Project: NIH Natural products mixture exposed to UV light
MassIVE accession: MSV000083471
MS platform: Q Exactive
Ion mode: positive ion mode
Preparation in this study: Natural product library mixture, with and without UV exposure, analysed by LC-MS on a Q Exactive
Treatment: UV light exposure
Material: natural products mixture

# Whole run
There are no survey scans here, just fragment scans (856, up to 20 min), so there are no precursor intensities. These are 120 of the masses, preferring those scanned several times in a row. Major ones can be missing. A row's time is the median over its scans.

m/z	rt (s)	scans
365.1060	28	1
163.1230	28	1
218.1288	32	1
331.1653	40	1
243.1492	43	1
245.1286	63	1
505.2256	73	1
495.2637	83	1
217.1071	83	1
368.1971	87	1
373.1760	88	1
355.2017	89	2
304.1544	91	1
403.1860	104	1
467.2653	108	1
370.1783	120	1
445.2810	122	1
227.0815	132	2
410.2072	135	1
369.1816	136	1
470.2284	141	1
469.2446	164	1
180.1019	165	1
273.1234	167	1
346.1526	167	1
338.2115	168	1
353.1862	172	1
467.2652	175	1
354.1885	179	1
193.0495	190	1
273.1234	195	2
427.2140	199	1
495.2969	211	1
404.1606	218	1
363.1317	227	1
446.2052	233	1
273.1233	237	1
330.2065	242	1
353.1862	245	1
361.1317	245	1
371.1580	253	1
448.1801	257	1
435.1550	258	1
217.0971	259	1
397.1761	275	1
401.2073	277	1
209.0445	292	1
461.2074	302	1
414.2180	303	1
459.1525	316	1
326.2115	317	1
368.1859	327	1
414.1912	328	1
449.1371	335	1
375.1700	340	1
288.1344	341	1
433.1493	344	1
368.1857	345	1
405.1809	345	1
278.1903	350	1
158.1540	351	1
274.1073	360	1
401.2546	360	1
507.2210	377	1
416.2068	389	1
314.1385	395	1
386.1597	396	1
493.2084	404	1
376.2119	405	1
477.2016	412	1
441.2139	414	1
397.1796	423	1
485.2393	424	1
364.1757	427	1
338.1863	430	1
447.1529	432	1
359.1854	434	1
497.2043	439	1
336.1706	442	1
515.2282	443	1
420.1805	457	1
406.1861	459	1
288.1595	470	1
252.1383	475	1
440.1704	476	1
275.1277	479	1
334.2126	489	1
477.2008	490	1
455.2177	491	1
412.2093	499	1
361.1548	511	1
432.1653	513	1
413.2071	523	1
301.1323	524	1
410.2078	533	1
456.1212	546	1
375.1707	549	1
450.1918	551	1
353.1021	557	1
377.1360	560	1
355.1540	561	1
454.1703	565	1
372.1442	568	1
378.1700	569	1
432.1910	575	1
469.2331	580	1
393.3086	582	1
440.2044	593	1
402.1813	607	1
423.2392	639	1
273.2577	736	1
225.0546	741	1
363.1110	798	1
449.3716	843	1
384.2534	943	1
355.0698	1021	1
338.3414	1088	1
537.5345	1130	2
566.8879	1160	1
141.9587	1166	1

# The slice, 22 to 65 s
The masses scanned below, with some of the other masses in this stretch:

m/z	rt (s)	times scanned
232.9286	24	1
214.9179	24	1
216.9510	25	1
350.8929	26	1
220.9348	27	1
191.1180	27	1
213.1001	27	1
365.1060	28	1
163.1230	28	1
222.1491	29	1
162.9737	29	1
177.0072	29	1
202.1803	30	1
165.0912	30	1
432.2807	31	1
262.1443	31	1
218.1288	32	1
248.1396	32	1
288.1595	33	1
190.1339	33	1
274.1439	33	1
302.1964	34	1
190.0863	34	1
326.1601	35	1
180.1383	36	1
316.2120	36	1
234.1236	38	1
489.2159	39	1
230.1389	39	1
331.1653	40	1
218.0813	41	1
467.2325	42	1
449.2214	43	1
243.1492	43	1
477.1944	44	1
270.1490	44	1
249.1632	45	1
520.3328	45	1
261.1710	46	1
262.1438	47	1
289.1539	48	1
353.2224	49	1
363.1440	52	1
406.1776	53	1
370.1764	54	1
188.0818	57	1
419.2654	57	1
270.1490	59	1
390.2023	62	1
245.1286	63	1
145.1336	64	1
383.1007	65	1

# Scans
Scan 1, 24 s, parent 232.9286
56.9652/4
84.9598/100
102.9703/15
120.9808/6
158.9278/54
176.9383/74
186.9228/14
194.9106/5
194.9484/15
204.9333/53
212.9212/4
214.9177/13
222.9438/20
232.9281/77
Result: Likely inorganic or metal-containing ion. Confidence 0.80.

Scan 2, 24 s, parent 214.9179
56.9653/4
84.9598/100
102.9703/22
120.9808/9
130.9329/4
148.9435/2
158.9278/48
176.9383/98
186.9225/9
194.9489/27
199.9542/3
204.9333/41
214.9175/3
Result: Likely inorganic or metal-containing ion. Confidence 0.80.

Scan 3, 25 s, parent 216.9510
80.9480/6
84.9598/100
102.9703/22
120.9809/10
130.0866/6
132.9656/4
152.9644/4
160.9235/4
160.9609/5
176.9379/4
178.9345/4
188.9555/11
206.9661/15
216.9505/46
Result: Likely inorganic or metal-containing ion. Confidence 0.80.

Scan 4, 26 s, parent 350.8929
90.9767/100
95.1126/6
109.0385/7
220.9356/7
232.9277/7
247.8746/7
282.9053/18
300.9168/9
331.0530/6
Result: Likely inorganic or metal-containing ion. Confidence 0.80.

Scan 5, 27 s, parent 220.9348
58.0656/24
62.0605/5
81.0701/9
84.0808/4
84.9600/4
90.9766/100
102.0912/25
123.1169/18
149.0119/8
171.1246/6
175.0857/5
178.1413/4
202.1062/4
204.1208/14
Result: Formula: undetermined. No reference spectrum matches.

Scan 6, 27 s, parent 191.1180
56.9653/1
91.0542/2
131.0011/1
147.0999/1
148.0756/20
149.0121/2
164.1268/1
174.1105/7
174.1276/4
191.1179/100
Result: [M+H]+ of C11H14N2O; best candidate, uncertain: Cytisine, O=c1cccc2n1CC1CNCC2C1. Confidence 0.62.
Structure candidates for C11H14N2O [M+H]+, most likely first:
  Cytisine, O=c1cccc2n1CC1CNCC2C1 0.62
  7,11-diazatricyclo[7.3.1.02,7]trideca-2,5-dien-4-one, O=c1ccn2c(c1)C1CNCC(C1)C2 0.06
  not listed 0.32
Assigned peaks:
  m/z 91.0542 C7H7+ (C4H8N2O lost)
  m/z 148.0756 C9H10NO+ (C2H5N lost)
  m/z 191.1179 C11H15N2O+ precursor

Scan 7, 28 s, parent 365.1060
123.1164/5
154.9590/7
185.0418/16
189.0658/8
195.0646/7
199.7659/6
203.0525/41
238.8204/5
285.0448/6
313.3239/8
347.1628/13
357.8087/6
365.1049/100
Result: Neutral losses: C6H10O5 to 203.0525, C6H12O6 to 185.0418. Low-mass fragments fit 123.1164 C9H15+. Formula: undetermined. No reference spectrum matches.

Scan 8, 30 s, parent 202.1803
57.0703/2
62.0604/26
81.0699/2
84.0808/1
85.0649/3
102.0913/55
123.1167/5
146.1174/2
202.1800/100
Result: Neutral formula C11H23NO2 ([M+H]+); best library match 4-Hydroxy-1-(2-hydroxyethyl)-2,2,6,6-tetramethylpiperidine, SMILES CC1(C)CC(O)CC(C)(C)N1CCO.
Assigned peaks:
  m/z 62.0604 C2H8NO+ (C9H16O lost)
  m/z 81.0699 C6H9+
  m/z 84.0808 C5H10N+ tetrahydropyridinium (piperidine type)
  m/z 85.0649 C5H9O+ (C6H15NO lost)
  m/z 102.0913 C5H12NO+ (C6H12O lost)
  m/z 123.1167 C9H15+
  m/z 146.1174 C7H16NO2+ (C4H8 lost)
  m/z 202.1800 C11H24NO2+ precursor

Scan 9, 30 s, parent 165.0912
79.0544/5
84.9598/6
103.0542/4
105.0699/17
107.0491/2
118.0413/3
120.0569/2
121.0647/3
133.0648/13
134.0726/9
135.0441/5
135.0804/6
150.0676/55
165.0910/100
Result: Composition C10H13O2+; not identified further. Confidence 1.00.
Structure candidates, most likely first:
  1-(3,4-dimethoxyphenyl)ethanol, COc1ccc(C(C)O)cc1OC as [M+H-H2O]+ 0.26
  3,4-Dimethoxystyrene, C=Cc1ccc(OC)c(OC)c1 as [M+H]+ 0.04
  3,4-Dimethoxyphenethyl alcohol, COc1ccc(CCO)cc1OC as [M+H-H2O]+ 0.04
  not listed 0.66
Assigned peaks:
  m/z 79.0544 C6H7+ (C4H6O2 lost)
  m/z 103.0542 C8H7+ (C2H6O2 lost)
  m/z 105.0699 C8H9+ (C2H4O2 lost)
  m/z 121.0647 C8H9O+ (C2H4O lost)
  m/z 133.0648 C9H9O+ (CH4O lost)
  m/z 134.0726 C9H10O+•
  m/z 135.0441 C8H7O2+ (C2H6 lost)
  m/z 135.0804 C9H11O+ (CH2O lost)
  m/z 150.0676 C9H10O2+•
  m/z 165.0910 C10H13O2+ precursor

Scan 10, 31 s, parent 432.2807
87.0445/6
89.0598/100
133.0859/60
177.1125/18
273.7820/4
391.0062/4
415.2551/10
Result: Likely Nonaethylene glycol, OCCOCCOCCOCCOCCOCCOCCOCCOCCO (C18H38O10, [M+NH4]+). Confidence 0.88.
Structure candidates for C18H38O10 [M+NH4]+, most likely first:
  Nonaethylene glycol, OCCOCCOCCOCCOCCOCCOCCOCCOCCO 0.88
  not listed 0.12
Assigned peaks:
  m/z 87.0445 C4H7O2+
  m/z 89.0598 C4H9O2+
  m/z 133.0859 C6H13O3+
  m/z 177.1125 C8H17O4+

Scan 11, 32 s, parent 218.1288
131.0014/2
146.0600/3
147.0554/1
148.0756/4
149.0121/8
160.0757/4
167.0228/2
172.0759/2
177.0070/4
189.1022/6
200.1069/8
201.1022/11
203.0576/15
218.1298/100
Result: Ion C12H16N3O+, likely [M+H]+ of C12H15N3O; structure open.

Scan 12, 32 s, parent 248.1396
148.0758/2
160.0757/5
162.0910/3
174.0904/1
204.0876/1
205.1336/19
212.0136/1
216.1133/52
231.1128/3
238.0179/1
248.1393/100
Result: [M+H]+ of C13H17N3O2; best candidate, uncertain: Parbendazole, CCCCc1ccc2nc(NC(=O)OC)[nH]c2c1. Confidence 0.51.
Structure candidates for C13H17N3O2 [M+H]+, most likely first:
  Parbendazole, CCCCc1ccc2nc(NC(=O)OC)[nH]c2c1 0.51
  COC(=N)N1CC2CC(C1)c1cccc(=O)n1C2 (in silico) 0.05
  not listed 0.44
Assigned peaks:
  m/z 160.0757 C10H10NO+ (C3H8N2O lost)
  m/z 162.0910 C10H12NO+ (C3H6N2O lost)
  m/z 205.1336 C12H17N2O+ (HNCO lost)
  m/z 216.1133 C12H14N3O+ (CH4O lost)
  m/z 231.1128 C13H15N2O2+ (NH3 lost)
  m/z 248.1393 C13H18N3O2+ precursor

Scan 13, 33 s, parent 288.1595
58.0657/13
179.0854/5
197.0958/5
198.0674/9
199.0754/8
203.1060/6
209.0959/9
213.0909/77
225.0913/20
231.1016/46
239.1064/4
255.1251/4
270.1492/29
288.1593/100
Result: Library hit: galanthamine; C17H21NO3; [M+H]+; COc1ccc2c3c1OC1CC(O)C=CC31CCN(C)C2.
Assigned peaks:
  m/z 58.0657 C3H8N+
  m/z 197.0958 C14H13O+ (C3H9NO2 lost)
  m/z 198.0674 C13H10O2+•
  m/z 199.0754 C13H11O2+ (C4H11NO lost)
  m/z 203.1060 C13H15O2+ (C4H7NO lost)
  m/z 209.0959 C15H13O+
  m/z 213.0909 C14H13O2+ (C3H9NO lost)
  m/z 225.0913 C15H13O2+
  m/z 231.1016 C14H15O3+ (C3H7N lost)
  m/z 270.1492 C17H20NO2+ (H2O lost)
  m/z 288.1593 C17H22NO3+ precursor

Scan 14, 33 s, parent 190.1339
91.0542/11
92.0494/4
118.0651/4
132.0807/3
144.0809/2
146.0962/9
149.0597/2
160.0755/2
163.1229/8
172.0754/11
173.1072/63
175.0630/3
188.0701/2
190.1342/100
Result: Ion C11H16N3+, likely [M+H]+ of C11H15N3; structure open. Confidence 0.77.
Structure candidates for C11H15N3 [M+H]+, most likely first:
  N=CN1CCCCC1c1cccnc1 (in silico) 0.17
  not listed 0.83
Assigned peaks:
  m/z 91.0542 C7H7+ (C4H9N3 lost)
  m/z 92.0494 C6H6N+ (C5H10N2 lost)
  m/z 118.0651 C8H8N+ (C3H8N2 lost)
  m/z 132.0807 C9H10N+ (C2H6N2 lost)
  m/z 146.0962 C10H12N+ (CH4N2 lost)
  m/z 163.1229 C10H15N2+ (HCN lost)
  m/z 173.1072 C11H13N2+ (NH3 lost)
  m/z 190.1342 C11H16N3+ precursor

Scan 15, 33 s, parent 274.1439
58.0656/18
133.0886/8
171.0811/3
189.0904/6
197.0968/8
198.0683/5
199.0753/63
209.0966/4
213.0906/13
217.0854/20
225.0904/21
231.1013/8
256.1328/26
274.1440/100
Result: Tentative: O-Desmethyl Galanthamine (C16H19NO3, [M+H]+), CN1CCC23C=CC(O)CC2Oc2c(O)ccc(c23)C1, or a close isomer.
Assigned peaks:
  m/z 58.0656 C3H8N+
  m/z 189.0904 C12H13O2+ (C4H7NO lost)
  m/z 197.0968 C14H13O+ (C2H7NO2 lost)
  m/z 199.0753 C13H11O2+ (C3H9NO lost)
  m/z 209.0966 C15H13O+
  m/z 217.0854 C13H13O3+ (C3H7N lost)
  m/z 225.0904 C15H13O2+
  m/z 256.1328 C16H18NO2+ (H2O lost)
  m/z 274.1440 C16H20NO3+ precursor

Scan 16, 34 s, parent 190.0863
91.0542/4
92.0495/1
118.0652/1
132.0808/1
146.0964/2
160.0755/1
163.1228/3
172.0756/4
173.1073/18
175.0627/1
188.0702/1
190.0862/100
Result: Ion C11H12NO2+, likely [M+H]+ of C11H11NO2; structure open.

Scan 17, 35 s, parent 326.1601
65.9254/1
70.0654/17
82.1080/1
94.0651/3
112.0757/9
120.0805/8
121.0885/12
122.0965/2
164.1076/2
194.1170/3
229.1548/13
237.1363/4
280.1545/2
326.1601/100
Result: Likely Monocrotaline, CC1C(=O)OC2CCN3CC=C(COC(=O)C(C)(O)C1(C)O)C23 (C16H23NO6, [M+H]+). Confidence 0.80. Class: Pyrrolizines.
Structure candidates for C16H23NO6 [M+H]+, most likely first:
  Monocrotaline, CC1C(=O)OC2CCN3CC=C(COC(=O)C(C)(O)C1(C)O)C23 0.80
  CC1C(=O)OCC2=CCN3CCC(OC(=O)C(C)(O)C1(C)O)C23 0.10
  not listed 0.10
Assigned peaks:
  m/z 70.0654 C4H8N+ pyrrolinium (proline/pyrrolidine immonium)
  m/z 94.0651 C6H8N+
  m/z 112.0757 C6H10NO+
  m/z 120.0805 C8H10N+
  m/z 121.0885 C8H11N+•
  m/z 122.0965 C8H12N+
  m/z 164.1076 C10H14NO+ (C6H10O5 lost)
  m/z 194.1170 C11H16NO2+ (C5H8O4 lost)
  m/z 237.1363 C13H19NO3+•
  m/z 280.1545 C15H22NO4+ (CH2O2 lost)
  m/z 326.1601 C16H24NO6+ precursor

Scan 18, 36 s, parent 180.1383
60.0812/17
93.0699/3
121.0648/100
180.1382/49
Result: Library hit: Candicine; C11H18NO; [M]+; C[N+](C)(C)CCc1ccc(O)cc1.
Assigned peaks:
  m/z 60.0812 C3H10N+ protonated trimethylamine
  m/z 93.0699 C7H9+ (C4H9NO lost)
  m/z 121.0648 C8H9O+ (C3H9N lost)
  m/z 180.1382 C11H18NO+ precursor

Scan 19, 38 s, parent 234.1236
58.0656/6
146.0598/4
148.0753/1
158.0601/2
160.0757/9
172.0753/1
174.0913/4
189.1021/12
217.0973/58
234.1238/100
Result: [M+H]+ of C12H15N3O2; best candidate, uncertain: NC(=O)N1CC2CC(C1)c1cccc(=O)n1C2. Confidence 0.70.
Structure candidates for C12H15N3O2 [M+H]+, most likely first:
  NC(=O)N1CC2CC(C1)c1cccc(=O)n1C2 0.70
  not listed 0.30
Assigned peaks:
  m/z 58.0656 C3H8N+ (C9H8N2O2 lost)
  m/z 146.0598 C9H8NO+ (C3H8N2O lost)
  m/z 160.0757 C10H10NO+ (C2H6N2O lost)
  m/z 174.0913 C11H12NO+ (CH4N2O lost)
  m/z 189.1021 C11H13N2O+ (CH3NO lost)
  m/z 217.0973 C12H13N2O2+ (NH3 lost)
  m/z 234.1238 C12H16N3O2+ precursor

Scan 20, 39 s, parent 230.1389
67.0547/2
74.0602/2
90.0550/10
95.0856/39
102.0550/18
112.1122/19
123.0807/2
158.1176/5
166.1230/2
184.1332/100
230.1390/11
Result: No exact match. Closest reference: 1-acetamido-4-methylcyclohexane-1-carboxylic acid, CC(=O)NC1(C(=O)O)CCC(C)CC1 ([M+H]+ 200.1281), shifted by +30.0106 (+CH2O). 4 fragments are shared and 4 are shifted. That gives C11H19NO4 ([M+H]+). The formula is firmer than the structure.
Assigned peaks:
  m/z 67.0547 C5H7+ (C6H13NO4 lost)
  m/z 90.0550 C3H8NO2+ (C8H12O2 lost)
  m/z 95.0856 C7H11+ (C4H9NO4 lost)
  m/z 102.0550 C4H8NO2+ (C7H12O2 lost)
  m/z 112.1122 C7H14N+ (C4H6O4 lost)
  m/z 123.0807 C8H11O+ (C3H9NO3 lost)
  m/z 158.1176 C8H16NO2+ (C3H4O2 lost)
  m/z 184.1332 C10H18NO2+ (CH2O2 lost)
  m/z 230.1390 C11H20NO4+ precursor

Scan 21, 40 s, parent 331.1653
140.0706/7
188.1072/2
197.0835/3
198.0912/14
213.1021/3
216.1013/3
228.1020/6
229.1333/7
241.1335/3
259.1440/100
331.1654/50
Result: [M+H]+ of C18H22N2O4; best candidate, uncertain: Quinocarcin, COc1cccc2c1C1COC3C4CC(C(=O)O)C(C(C2)N13)N4C. Confidence 0.57.
Structure candidates for C18H22N2O4 [M+H]+, most likely first:
  Quinocarcin, COc1cccc2c1C1COC3C4CC(C(=O)O)C(C(C2)N13)N4C 0.57
  not listed 0.43
Assigned peaks:
  m/z 140.0706 C7H10NO2+ (C11H13NO2 lost)
  m/z 198.0912 C13H12NO+ (C5H11NO3 lost)
  m/z 228.1020 C14H14NO2+ (C4H9NO2 lost)
  m/z 229.1333 C14H17N2O+ (C4H6O3 lost)
  m/z 259.1440 C15H19N2O2+ (C3H4O2 lost)
  m/z 331.1654 C18H23N2O4+ precursor

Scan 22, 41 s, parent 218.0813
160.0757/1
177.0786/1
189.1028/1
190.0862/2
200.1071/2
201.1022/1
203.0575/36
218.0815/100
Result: Ion C12H12NO3+, likely [M+H]+ of C12H11NO3; structure open. Confidence 0.74.
Assigned peaks:
  m/z 190.0862 C11H12NO2+ (CO lost)
  m/z 203.0575 C11H9NO3+•
  m/z 218.0815 C12H12NO3+ precursor

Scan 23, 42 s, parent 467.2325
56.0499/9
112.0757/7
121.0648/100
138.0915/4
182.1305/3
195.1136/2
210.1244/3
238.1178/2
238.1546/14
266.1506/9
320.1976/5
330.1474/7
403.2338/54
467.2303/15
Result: Low-mass fragments fit 121.0648 C8H9O+, 112.0757 C6H10NO+, 56.0499 C3H6N+. Tentative formulas, best first: C22H35N4O5S+, score 0.49. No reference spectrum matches. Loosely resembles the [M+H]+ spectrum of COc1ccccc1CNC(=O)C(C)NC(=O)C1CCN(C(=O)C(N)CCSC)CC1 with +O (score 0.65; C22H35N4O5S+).

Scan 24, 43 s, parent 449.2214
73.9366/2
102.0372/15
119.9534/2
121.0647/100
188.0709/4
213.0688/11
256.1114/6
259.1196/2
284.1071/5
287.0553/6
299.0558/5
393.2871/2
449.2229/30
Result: Low-mass fragments fit 121.0647 C8H9O+. Tentative formulas, best first: C22H33N4O4S+, score 0.20. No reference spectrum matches.

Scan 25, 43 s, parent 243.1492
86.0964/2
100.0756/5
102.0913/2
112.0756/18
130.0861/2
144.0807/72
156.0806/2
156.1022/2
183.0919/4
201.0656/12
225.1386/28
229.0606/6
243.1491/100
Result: [M+H]+ of C15H18N2O; best candidate, uncertain: 1,2,3,4,6,7,12,12b-octahydroindolo[2,3-a]quinolizin-1-ol, OC1CCCN2CCc3c([nH]c4ccccc34)C12. Confidence 0.52.
Structure candidates for C15H18N2O [M+H]+, most likely first:
  1,2,3,4,6,7,12,12b-octahydroindolo[2,3-a]quinolizin-1-ol, OC1CCCN2CCc3c([nH]c4ccccc34)C12 0.52
  1,2,3,4,6,7,12,12b-octahydroindolo[2,3-a]quinolizin-4-ol, OC1CCCC2c3[nH]c4ccccc4c3CCN12 0.06
  not listed 0.42
Assigned peaks:
  m/z 100.0756 C5H10NO+ (C10H9N lost)
  m/z 112.0756 C6H10NO+ (C9H9N lost)
  m/z 144.0807 C10H10N+ (C5H9NO lost)
  m/z 183.0919 C12H11N2+ (C3H8O lost)
  m/z 225.1386 C15H17N2+ (H2O lost)
  m/z 243.1491 C15H19N2O+ precursor

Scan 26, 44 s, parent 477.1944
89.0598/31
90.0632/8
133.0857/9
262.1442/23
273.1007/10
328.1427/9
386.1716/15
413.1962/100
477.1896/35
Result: Low-mass fragments fit 133.0857 C6H13O3+, 89.0598 C4H9O2+. Formula: undetermined. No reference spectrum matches.

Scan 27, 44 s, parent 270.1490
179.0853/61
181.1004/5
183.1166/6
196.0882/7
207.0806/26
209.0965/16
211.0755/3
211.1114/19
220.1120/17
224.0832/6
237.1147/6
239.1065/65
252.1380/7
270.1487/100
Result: Ion C17H20NO2+, likely [M+H]+ of C17H19NO2; structure open. Confidence 0.78.
Assigned peaks:
  m/z 179.0853 C14H11+ (C3H9NO2 lost)
  m/z 181.1004 C14H13+ (C3H7NO2 lost)
  m/z 183.1166 C14H15+ (C3H5NO2 lost)
  m/z 196.0882 C14H12O+•
  m/z 207.0806 C15H11O+
  m/z 209.0965 C15H13O+ (C2H7NO lost)
  m/z 211.0755 C14H11O2+ (C3H9N lost)
  m/z 211.1114 C15H15O+ (C2H5NO lost)
  m/z 220.1120 C16H14N+
  m/z 239.1065 C16H15O2+ (CH5N lost)
  m/z 252.1380 C17H18NO+ (H2O lost)
  m/z 270.1487 C17H20NO2+ precursor

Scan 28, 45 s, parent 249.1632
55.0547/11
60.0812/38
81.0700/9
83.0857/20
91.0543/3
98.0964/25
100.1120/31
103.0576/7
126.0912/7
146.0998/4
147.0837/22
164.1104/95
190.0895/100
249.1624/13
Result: [M+H]+ of C11H24N2O2S; best candidate, uncertain: 1-(6-methylsulfinylhexyl)-3-propan-2-ylurea, CC(C)NC(=O)NCCCCCC[S+](C)[O-]. Confidence 0.67.
Structure candidates for C11H24N2O2S [M+H]+, most likely first:
  1-(6-methylsulfinylhexyl)-3-propan-2-ylurea, CC(C)NC(=O)NCCCCCC[S+](C)[O-] 0.67
  not listed 0.33
Assigned peaks:
  m/z 55.0547 C4H7+ (C7H18N2O2S lost)
  m/z 60.0812 C3H10N+ (C8H15NO2S lost)
  m/z 81.0700 C6H9+
  m/z 83.0857 C6H11+ (C5H14N2O2S lost)
  m/z 98.0964 C6H12N+ (C5H13NO2S lost)
  m/z 100.1120 C6H14N+ (C5H11NO2S lost)
  m/z 103.0576 C5H11S+ (C6H14N2O2 lost)
  m/z 126.0912 C7H12NO+
  m/z 146.0998 C7H16NS+ (C4H9NO2 lost)
  m/z 147.0837 C7H15OS+ (C4H10N2O lost)
  m/z 164.1104 C7H18NOS+ (C4H7NO lost)
  m/z 190.0895 C8H16NO2S+ (C3H9N lost)
  m/z 249.1624 C11H25N2O2S+ precursor

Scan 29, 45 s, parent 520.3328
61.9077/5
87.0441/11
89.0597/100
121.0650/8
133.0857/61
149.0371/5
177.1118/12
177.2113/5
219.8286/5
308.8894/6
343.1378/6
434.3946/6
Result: undecaethylene glycol, OCCOCCOCCOCCOCCOCCOCCOCCOCCOCCOCCO; C22H46O12, [M+NH4]+. No standard was run. Confidence 0.93.
Structure candidates for C22H46O12 [M+NH4]+, most likely first:
  undecaethylene glycol, OCCOCCOCCOCCOCCOCCOCCOCCOCCOCCOCCO 0.93
  not listed 0.07
Assigned peaks:
  m/z 87.0441 C4H7O2+
  m/z 89.0597 C4H9O2+
  m/z 121.0650 C8H9O+
  m/z 133.0857 C6H13O3+
  m/z 177.1118 C8H17O4+

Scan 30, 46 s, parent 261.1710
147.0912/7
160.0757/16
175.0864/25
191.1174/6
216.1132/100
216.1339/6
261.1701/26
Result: Ion C14H21N4O+, likely [M+H]+ of C14H20N4O; structure open. Confidence 0.84.
Assigned peaks:
  m/z 147.0912 C9H11N2+ (C5H10N2O lost)
  m/z 160.0757 C10H10NO+ (C4H11N3 lost)
  m/z 175.0864 C10H11N2O+ (C4H10N2 lost)
  m/z 191.1174 C11H15N2O+ (C3H6N2 lost)
  m/z 216.1132 C12H14N3O+ (C2H7N lost)
  m/z 261.1701 C14H21N4O+ precursor

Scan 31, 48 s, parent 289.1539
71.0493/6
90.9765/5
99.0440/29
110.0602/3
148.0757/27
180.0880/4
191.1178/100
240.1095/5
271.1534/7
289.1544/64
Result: Low-mass fragments fit 99.0440 C5H7O2+, 71.0493 C4H7O+. Tentative formulas, best first: C16H21N2O3+, score 0.45. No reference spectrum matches.

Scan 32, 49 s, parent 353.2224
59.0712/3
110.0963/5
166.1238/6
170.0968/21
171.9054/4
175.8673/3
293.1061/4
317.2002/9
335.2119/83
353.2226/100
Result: Composition C22H29N2O2+; not identified further. Confidence 0.99.
Assigned peaks:
  m/z 110.0963 C7H12N+
  m/z 170.0968 C12H12N+ (C10H17NO2 lost)
  m/z 317.2002 C22H25N2+ (2 H2O lost)
  m/z 335.2119 C22H27N2O+ (H2O lost)
  m/z 353.2226 C22H29N2O2+ precursor

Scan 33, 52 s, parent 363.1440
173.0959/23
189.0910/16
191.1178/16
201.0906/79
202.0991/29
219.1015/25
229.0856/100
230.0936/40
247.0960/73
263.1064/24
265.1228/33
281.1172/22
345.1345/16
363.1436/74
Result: [M+H]+ of C19H22O7; best candidate, uncertain: CC1=CC(=O)OC1C1(C)CC2OC(=O)CC3C(C)C(=O)C(=O)C1C23CO. Confidence 0.60.
Structure candidates for C19H22O7 [M+H]+, most likely first:
  CC1=CC(=O)OC1C1(C)CC2OC(=O)CC3C(C)C(=O)C(=O)C1C23CO 0.60
  not listed 0.40
Assigned peaks:
  m/z 173.0959 C12H13O+ (C7H10O6 lost)
  m/z 189.0910 C12H13O2+ (C7H10O5 lost)
  m/z 201.0906 C13H13O2+ (C6H10O5 lost)
  m/z 202.0991 C13H14O2+•
  m/z 219.1015 C13H15O3+ (C6H8O4 lost)
  m/z 229.0856 C14H13O3+ (C5H10O4 lost)
  m/z 230.0936 C14H14O3+•
  m/z 247.0960 C14H15O4+ (C5H8O3 lost)
  m/z 263.1064 C18H15O2+
  m/z 265.1228 C18H17O2+
  m/z 281.1172 C18H17O3+
  m/z 363.1436 C19H23O7+ precursor

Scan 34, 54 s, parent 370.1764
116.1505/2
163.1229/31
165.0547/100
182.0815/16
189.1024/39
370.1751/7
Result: Ion C20H24N3O4+, likely [M+H]+ of C20H23N3O4; structure open. Confidence 0.97.
Assigned peaks:
  m/z 163.1229 C10H15N2+
  m/z 165.0547 C9H9O3+
  m/z 182.0815 C9H12NO3+ (C11H12N2O lost)
  m/z 189.1024 C11H13N2O+ (C9H11NO3 lost)
  m/z 370.1751 C20H24N3O4+ precursor

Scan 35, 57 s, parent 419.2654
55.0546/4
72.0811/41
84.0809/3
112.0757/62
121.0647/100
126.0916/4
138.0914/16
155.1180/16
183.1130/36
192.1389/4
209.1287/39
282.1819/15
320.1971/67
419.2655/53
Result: [M+H]+ of C22H34N4O4; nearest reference COc1ccccc1CNC(=O)C(C)NC(=O)C1CCN(C(=O)C(N)C(C)C)CC1, or a close isomer.
Assigned peaks:
  m/z 112.0757 C6H10NO+
  m/z 121.0647 C8H9O+
  m/z 138.0914 C8H12NO+
  m/z 155.1180 C8H15N2O+
  m/z 183.1130 C9H15N2O2+
  m/z 192.1389 C12H18NO+
  m/z 209.1287 C11H17N2O2+
  m/z 282.1819 C14H24N3O3+ (C8H11NO lost)
  m/z 320.1971 C17H26N3O3+ (C5H9NO lost)
  m/z 419.2655 C22H35N4O4+ precursor

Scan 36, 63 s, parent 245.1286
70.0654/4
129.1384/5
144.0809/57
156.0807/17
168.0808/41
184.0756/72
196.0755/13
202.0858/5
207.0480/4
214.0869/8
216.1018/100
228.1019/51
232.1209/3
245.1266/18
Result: Formula only (level 4): ion C14H17N2O2+; adduct uncertain.
Assigned peaks:
  m/z 144.0809 C10H10N+ (C4H7NO2 lost)
  m/z 156.0807 C11H10N+ (C3H7NO2 lost)
  m/z 168.0808 C12H10N+ (C2H7NO2 lost)
  m/z 184.0756 C12H10NO+ (C2H7NO lost)
  m/z 196.0755 C13H10NO+
  m/z 202.0858 C12H12NO2+ (C2H5N lost)
  m/z 214.0869 C13H12NO2+ (CH5N lost)
  m/z 216.1018 C13H14NO2+ (CH3N lost)
  m/z 228.1019 C14H14NO2+ (NH3 lost)
  m/z 245.1266 C14H17N2O2+ precursor

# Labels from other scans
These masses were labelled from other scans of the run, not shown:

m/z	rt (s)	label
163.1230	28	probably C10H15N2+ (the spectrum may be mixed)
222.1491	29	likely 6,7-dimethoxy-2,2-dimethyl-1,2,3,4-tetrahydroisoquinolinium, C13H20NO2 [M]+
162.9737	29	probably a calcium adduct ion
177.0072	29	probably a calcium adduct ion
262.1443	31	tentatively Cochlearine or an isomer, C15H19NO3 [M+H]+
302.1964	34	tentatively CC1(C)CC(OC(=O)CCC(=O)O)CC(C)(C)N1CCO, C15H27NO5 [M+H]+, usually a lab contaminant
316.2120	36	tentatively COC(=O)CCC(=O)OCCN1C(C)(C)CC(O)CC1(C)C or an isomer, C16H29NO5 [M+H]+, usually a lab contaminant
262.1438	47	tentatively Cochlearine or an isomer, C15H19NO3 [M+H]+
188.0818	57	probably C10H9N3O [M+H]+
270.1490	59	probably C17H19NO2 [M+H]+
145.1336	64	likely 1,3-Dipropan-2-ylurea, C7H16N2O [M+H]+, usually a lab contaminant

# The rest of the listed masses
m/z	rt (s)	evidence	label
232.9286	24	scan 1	probably an inorganic or metal-containing ion
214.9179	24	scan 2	probably an inorganic or metal-containing ion
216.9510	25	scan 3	probably an inorganic or metal-containing ion
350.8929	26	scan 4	probably an inorganic or metal-containing ion
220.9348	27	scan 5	unknown
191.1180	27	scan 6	tentatively Cytisine, C11H14N2O [M+H]+
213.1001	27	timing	probably [M+Na]+ of the molecule that gives 191.1180 (tentatively Cytisine)
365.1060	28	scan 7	unknown
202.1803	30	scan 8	putatively 4-Hydroxy-1-(2-hydroxyethyl)-2,2,6,6-tetramethylpiperidine, C11H23NO2 [M+H]+, usually a lab contaminant
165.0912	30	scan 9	C10H13O2+
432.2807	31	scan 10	likely Nonaethylene glycol, C18H38O10 [M+NH4]+, usually a lab contaminant
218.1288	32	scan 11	probably C12H15N3O [M+H]+
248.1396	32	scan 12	tentatively Parbendazole, C13H17N3O2 [M+H]+
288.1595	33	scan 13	putatively galanthamine, C17H21NO3 [M+H]+
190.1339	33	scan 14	probably C11H15N3 [M+H]+
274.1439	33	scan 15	tentatively O-Desmethyl Galanthamine or an isomer, C16H19NO3 [M+H]+
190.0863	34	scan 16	probably C11H11NO2 [M+H]+
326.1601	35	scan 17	likely Monocrotaline, C16H23NO6 [M+H]+
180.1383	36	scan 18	putatively Candicine, C11H18NO [M]+
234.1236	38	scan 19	tentatively NC(=O)N1CC2CC(C1)c1cccc(=O)n1C2, C12H15N3O2 [M+H]+
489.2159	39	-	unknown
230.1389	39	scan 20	probably C11H19NO4 [M+H]+
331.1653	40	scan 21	tentatively Quinocarcin, C18H22N2O4 [M+H]+
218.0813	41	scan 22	probably C12H11NO3 [M+H]+
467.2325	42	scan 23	unknown
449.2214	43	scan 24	unknown
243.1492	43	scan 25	tentatively 1,2,3,4,6,7,12,12b-octahydroindolo[2,3-a]quinolizin-1-ol, C15H18N2O [M+H]+
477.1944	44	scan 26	unknown
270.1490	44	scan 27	probably C17H19NO2 [M+H]+
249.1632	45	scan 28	tentatively 1-(6-methylsulfinylhexyl)-3-propan-2-ylurea, C11H24N2O2S [M+H]+
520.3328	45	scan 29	undecaethylene glycol, C22H46O12 [M+NH4]+, usually a lab contaminant
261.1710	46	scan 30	probably C14H20N4O [M+H]+
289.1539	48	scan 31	unknown
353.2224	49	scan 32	C22H29N2O2+
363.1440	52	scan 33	tentatively CC1=CC(=O)OC1C1(C)CC2OC(=O)CC3C(C)C(=O)C(=O)C1C23CO, C19H22O7 [M+H]+
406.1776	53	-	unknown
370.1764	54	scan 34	probably C20H23N3O4 [M+H]+
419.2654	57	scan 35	tentatively COc1ccccc1CNC(=O)C(C)NC(=O)C1CCN(C(=O)C(N)C(C)C)CC1 or an isomer, C22H34N4O4 [M+H]+
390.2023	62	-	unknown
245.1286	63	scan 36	C14H17N2O2+
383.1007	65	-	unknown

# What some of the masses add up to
- At 27 s, 2 masses probably come from one molecule, tentatively Cytisine (C11H14N2O): 191.1180 [M+H]+ and 213.1001 [M+Na]+.